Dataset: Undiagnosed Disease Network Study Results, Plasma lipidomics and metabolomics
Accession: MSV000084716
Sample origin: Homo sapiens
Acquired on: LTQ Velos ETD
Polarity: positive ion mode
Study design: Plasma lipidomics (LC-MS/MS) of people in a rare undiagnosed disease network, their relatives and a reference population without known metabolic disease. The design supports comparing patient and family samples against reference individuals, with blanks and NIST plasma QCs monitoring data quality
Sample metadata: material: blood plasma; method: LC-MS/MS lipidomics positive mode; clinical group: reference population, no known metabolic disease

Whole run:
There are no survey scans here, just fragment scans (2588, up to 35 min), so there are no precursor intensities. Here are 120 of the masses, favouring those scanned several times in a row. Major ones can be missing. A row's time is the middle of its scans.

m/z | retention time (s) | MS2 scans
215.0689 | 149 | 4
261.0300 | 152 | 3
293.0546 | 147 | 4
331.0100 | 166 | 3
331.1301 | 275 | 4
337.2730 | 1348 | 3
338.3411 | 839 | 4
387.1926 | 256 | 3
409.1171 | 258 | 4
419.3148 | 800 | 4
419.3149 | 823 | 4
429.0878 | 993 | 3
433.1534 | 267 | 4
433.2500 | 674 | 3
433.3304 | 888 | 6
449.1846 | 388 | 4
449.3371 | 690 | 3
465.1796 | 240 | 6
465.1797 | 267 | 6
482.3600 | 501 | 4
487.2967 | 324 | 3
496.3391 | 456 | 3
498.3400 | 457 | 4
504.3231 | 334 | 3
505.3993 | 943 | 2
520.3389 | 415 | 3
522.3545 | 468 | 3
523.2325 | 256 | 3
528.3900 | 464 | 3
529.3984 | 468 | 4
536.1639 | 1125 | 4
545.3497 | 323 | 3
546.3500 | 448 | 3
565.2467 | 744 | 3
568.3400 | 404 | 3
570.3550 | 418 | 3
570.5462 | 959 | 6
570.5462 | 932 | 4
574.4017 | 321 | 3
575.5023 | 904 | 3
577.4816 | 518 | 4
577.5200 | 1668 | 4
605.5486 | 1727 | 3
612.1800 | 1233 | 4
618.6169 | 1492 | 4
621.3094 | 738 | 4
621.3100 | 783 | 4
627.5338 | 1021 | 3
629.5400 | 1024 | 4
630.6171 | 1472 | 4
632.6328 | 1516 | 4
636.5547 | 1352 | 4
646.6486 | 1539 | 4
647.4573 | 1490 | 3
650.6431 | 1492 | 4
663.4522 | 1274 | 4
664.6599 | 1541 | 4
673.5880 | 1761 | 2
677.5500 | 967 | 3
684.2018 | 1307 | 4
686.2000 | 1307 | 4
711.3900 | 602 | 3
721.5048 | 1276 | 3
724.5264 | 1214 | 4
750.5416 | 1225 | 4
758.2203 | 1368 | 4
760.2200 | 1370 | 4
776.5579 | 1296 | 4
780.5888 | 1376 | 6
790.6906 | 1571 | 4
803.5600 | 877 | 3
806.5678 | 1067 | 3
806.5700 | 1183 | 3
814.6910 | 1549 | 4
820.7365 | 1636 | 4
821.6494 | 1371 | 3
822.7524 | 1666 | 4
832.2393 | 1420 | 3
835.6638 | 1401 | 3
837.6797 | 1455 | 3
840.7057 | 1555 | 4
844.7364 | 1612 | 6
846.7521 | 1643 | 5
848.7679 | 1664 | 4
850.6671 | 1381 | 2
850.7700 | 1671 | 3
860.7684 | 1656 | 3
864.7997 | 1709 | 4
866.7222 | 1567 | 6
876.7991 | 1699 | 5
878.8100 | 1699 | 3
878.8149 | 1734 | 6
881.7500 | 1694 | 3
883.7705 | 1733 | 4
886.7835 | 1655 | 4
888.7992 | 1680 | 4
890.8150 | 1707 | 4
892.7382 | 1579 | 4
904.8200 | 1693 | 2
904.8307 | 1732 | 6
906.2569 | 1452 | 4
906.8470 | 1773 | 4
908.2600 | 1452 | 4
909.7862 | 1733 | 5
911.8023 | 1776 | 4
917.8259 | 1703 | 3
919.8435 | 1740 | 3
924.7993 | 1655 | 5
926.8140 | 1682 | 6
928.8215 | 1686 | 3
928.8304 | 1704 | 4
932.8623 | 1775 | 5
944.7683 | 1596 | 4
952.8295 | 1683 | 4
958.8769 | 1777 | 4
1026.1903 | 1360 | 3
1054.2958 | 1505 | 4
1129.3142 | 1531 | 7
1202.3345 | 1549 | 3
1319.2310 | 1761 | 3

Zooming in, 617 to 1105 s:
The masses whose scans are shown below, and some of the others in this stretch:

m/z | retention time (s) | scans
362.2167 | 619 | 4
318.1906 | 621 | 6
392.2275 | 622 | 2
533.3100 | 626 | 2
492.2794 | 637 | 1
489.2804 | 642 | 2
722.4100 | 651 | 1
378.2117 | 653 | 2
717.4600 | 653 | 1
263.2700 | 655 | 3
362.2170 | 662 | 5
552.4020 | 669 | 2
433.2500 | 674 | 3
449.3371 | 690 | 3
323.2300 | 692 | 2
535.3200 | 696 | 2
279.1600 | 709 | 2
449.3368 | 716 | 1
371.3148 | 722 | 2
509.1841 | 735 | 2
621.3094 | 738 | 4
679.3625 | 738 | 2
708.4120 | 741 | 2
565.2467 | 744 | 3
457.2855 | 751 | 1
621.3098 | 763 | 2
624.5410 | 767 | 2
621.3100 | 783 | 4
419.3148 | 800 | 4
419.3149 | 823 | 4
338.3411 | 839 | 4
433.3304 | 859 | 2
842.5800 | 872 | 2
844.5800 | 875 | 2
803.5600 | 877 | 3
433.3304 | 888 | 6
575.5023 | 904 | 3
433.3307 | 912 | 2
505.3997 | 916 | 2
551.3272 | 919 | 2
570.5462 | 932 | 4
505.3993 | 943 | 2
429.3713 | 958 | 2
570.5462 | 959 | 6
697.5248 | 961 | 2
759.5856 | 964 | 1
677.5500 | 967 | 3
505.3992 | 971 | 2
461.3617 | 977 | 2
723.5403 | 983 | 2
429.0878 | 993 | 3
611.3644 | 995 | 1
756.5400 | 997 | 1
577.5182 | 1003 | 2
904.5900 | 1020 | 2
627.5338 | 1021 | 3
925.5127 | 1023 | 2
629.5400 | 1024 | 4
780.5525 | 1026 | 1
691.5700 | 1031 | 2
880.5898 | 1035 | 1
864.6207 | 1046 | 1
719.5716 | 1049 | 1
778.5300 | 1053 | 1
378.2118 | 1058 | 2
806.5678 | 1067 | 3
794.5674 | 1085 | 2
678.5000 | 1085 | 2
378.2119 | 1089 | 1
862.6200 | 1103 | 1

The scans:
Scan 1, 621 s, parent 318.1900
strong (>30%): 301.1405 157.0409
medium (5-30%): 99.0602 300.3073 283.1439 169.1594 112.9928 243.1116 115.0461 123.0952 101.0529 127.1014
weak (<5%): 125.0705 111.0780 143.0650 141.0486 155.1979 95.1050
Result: Composition C15H28NO6+; not identified further. A better scan would help confirm this. Much of the strong signal is not assigned to this ion.

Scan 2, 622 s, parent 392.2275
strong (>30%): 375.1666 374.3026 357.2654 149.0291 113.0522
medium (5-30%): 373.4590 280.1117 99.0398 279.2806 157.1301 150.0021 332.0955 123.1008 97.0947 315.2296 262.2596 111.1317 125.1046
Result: Best ion formula, uncertain: C18H34NO8+. A better scan would help confirm this.

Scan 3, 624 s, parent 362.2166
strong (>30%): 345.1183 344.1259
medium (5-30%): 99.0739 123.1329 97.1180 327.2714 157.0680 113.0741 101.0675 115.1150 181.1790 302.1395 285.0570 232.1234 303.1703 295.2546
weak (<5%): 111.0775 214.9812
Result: Composition C17H32NO7+; not identified further. A better scan would help confirm this.

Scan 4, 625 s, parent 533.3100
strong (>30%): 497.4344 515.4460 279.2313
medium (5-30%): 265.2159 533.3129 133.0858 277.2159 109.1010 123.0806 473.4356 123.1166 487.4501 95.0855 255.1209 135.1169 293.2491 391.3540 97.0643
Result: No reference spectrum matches. No formula scored well. By mass alone: 135.1169 C10H15+, 133.0858 C6H13O3+, 123.1166 C9H15+, 123.0806 C8H11O+, 109.1010 C8H13+, 97.0643 C6H9O+, 95.0855 C7H11+.

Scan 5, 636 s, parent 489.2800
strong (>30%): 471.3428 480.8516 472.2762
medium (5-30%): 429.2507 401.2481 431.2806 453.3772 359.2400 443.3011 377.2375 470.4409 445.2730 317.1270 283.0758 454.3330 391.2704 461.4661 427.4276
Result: Best ion formula, uncertain: C26H42NaO7+. A better scan would help confirm this.

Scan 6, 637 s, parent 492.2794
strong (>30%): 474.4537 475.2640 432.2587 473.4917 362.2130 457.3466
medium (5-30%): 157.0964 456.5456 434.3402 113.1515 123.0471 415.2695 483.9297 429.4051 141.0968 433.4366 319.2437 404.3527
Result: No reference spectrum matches. No formula scored well. Precursor loses C2H4O2 to 432.2587.

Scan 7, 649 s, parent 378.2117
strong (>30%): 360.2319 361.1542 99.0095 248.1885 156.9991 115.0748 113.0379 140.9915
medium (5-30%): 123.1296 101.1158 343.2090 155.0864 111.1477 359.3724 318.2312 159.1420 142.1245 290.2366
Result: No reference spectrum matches. No formula scored well. By mass alone: 113.0379 C9H5+.

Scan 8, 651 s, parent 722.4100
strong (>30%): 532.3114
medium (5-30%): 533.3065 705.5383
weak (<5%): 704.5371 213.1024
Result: C42H57N3NaO6+; most likely C42H57N3O6 as [M+Na]+. No structure assigned. A better scan would help confirm this.
Annotated peaks:
- 533.3065 C37H41O3+

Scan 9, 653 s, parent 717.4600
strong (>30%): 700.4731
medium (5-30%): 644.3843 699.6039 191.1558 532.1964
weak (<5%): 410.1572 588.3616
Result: Best ion formula, uncertain: C42H61N4O6+. A better scan would help confirm this. Much of the strong signal is not assigned to this ion.

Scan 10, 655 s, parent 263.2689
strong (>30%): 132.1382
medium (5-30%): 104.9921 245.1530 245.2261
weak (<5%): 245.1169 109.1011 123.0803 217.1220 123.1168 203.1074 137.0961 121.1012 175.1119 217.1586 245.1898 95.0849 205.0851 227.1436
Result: Best ion formula, uncertain: C14H35N2O2+.
Annotated peaks:
- 132.1382 C7H18NO+

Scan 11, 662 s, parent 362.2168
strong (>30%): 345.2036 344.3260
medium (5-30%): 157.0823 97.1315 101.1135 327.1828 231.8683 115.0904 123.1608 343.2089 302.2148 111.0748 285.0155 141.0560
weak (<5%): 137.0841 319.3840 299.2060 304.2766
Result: Composition C17H32NO7+; not identified further. A better scan would help confirm this.

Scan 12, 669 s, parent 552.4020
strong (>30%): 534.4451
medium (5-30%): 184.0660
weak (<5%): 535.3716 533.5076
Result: Best ion formula, uncertain: C28H59NO7P+. A better scan would help confirm this. Much of the strong signal is not assigned to this ion.

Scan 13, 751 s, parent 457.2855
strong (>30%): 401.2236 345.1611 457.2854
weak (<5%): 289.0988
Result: C28H42O3P+; most likely C28H41O3P as [M+H]+. No structure assigned.
Annotated peaks:
- 345.1611 C20H26O3P+
- 401.2236 C24H34O3P+
- 457.2854 C28H42O3P+ precursor
Candidates for C28H41O3P [M+H]+, with the chance of each:
- CC(C)(C)c1cc(C(C)(C)C)c2op(O)oc3c(C(C)(C)C)cc(C(C)(C)C)cc3c2c1, p=0.27
- not listed, p=0.73

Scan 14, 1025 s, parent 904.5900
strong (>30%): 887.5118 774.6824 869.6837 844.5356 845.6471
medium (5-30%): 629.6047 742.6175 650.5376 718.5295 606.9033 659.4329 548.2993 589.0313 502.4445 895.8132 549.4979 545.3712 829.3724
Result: Best ion formula, uncertain: C47H87NO13P+.

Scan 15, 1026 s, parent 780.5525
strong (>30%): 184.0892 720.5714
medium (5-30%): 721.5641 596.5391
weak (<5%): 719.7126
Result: Likely the lipid PC 36:5 (C44H78NO8P, [M+H]+).
Annotated peaks:
- 596.5391 C40H70NO2+

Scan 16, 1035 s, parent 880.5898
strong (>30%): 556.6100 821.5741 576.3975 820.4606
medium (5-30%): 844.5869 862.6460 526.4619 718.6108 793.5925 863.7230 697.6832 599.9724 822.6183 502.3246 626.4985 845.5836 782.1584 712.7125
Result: Best ion formula, uncertain: C45H87NO13P+. A better scan would help confirm this.

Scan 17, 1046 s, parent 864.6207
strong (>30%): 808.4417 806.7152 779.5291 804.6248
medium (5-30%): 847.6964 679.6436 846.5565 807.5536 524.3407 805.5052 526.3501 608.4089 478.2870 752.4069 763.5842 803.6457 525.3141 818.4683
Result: Best ion formula, uncertain: C46H90NO11S+. A better scan would help confirm this.

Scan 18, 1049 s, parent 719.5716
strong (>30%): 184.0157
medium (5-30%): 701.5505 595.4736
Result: Tentatively the lipid SM 34:1;O3 (C39H79N2O7P, [M+H]+). A better scan would help confirm this.
Annotated peaks:
- 184.0157 C7H7NO3P+

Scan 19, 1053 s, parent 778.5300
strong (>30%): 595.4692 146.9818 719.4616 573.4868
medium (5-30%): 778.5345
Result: Best ion formula, uncertain: C42H78NNaO8P+. Likely class: Glycerophospholipids.
Annotated peaks:
- 146.9818 C2H5NaO4P+
- 719.4616 C39H69NaO8P+
- 778.5345 C42H78NNaO8P+ precursor

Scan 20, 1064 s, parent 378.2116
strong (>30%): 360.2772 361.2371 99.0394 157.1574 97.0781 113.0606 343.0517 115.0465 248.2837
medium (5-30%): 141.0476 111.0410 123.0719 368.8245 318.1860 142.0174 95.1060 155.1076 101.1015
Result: Best ion formula, uncertain: C17H32NO8+. A better scan would help confirm this.

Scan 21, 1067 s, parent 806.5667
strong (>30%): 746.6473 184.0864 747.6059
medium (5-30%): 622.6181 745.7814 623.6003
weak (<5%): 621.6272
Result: Best ion formula, uncertain: C46H81NO8P+. A better scan would help confirm this. Much of the strong signal is not assigned to this ion.

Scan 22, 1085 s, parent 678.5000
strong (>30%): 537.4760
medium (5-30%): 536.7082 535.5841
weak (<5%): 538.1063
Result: Likely inorganic or metal-containing ion. A better scan would help confirm this.

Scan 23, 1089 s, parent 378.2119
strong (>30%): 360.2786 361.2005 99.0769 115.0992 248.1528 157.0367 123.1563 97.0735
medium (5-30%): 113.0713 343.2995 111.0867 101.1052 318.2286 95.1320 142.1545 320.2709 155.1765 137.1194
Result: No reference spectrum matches. No formula scored well. By mass alone: 113.0713 C5H9N2O+.

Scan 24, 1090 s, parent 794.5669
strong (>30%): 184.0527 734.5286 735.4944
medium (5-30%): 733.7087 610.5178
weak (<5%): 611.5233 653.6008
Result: Best ion formula, uncertain: C45H81NO8P+.
Annotated peaks:
- 735.4944 C42H72O8P+

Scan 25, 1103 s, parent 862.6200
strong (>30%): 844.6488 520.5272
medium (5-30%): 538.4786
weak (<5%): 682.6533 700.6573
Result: Best ion formula, uncertain: C46H88NO13+. A better scan would help confirm this. Much of the strong signal is not assigned to this ion.

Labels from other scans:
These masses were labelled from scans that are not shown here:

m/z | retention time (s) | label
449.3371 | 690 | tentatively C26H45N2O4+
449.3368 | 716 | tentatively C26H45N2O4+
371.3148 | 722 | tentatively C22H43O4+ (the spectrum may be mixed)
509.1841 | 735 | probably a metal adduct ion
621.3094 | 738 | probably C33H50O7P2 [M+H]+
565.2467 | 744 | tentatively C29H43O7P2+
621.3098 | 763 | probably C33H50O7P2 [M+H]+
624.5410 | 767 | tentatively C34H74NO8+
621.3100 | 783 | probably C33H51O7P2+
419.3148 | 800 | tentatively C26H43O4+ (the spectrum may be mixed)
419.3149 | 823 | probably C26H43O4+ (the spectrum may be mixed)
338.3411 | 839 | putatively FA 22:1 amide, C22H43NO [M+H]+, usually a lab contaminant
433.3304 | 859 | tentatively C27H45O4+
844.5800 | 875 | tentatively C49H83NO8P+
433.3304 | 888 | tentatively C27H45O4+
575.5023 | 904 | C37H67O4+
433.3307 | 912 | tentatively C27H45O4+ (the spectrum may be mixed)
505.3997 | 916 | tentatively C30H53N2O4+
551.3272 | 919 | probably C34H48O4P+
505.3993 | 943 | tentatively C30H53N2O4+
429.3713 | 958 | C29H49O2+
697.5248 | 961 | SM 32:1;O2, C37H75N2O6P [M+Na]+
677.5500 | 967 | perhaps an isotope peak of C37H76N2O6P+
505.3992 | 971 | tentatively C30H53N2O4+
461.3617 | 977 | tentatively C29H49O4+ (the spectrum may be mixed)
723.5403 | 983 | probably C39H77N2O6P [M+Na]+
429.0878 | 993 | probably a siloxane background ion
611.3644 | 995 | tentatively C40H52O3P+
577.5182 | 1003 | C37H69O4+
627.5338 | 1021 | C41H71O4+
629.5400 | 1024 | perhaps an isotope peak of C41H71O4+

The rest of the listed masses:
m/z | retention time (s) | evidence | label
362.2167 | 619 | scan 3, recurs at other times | probably C17H32NO7+ (perhaps background, or a peak's tail)
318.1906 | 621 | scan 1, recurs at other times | probably C15H28NO6+ (the spectrum may be mixed) (perhaps background, or a peak's tail)
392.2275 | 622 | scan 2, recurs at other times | tentatively C18H34NO8+ (perhaps background, or a peak's tail)
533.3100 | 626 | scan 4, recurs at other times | unassigned (perhaps background, or a peak's tail)
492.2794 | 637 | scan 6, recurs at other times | unassigned (perhaps background, or a peak's tail)
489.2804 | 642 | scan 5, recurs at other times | tentatively C26H42NaO7+ (perhaps background, or a peak's tail)
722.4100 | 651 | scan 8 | probably C42H57N3O6 [M+Na]+
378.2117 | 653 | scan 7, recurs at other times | unassigned (perhaps background, or a peak's tail)
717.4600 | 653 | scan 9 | tentatively C42H61N4O6+ (the spectrum may be mixed)
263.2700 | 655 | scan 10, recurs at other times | tentatively C14H35N2O2+ (perhaps background, or a peak's tail)
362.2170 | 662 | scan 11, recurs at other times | probably C17H32NO7+ (perhaps background, or a peak's tail)
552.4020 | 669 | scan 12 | tentatively C28H59NO7P+ (the spectrum may be mixed)
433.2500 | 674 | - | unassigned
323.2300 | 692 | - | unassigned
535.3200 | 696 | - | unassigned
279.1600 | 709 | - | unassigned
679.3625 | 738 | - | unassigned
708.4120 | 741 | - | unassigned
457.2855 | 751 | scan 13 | probably C28H41O3P [M+H]+
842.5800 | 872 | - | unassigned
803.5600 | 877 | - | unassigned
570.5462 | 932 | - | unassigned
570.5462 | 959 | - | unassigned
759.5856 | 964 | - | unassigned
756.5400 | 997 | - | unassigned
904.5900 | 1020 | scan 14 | tentatively C47H87NO13P+
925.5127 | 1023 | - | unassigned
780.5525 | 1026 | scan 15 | likely PC 36:5, C44H78NO8P [M+H]+
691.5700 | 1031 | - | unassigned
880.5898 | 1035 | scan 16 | tentatively C45H87NO13P+
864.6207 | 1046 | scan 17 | tentatively C46H90NO11S+
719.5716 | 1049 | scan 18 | tentatively SM 34:1;O3, C39H79N2O7P [M+H]+
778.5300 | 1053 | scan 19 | tentatively C42H78NNaO8P+
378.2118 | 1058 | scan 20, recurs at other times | tentatively C17H32NO8+ (perhaps background, or a peak's tail)
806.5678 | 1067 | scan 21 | tentatively C46H81NO8P+ (the spectrum may be mixed)
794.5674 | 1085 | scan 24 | tentatively C45H81NO8P+
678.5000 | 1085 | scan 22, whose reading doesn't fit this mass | unassigned
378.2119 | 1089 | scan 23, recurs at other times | unassigned (perhaps background, or a peak's tail)
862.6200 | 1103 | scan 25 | tentatively C46H88NO13+ (the spectrum may be mixed)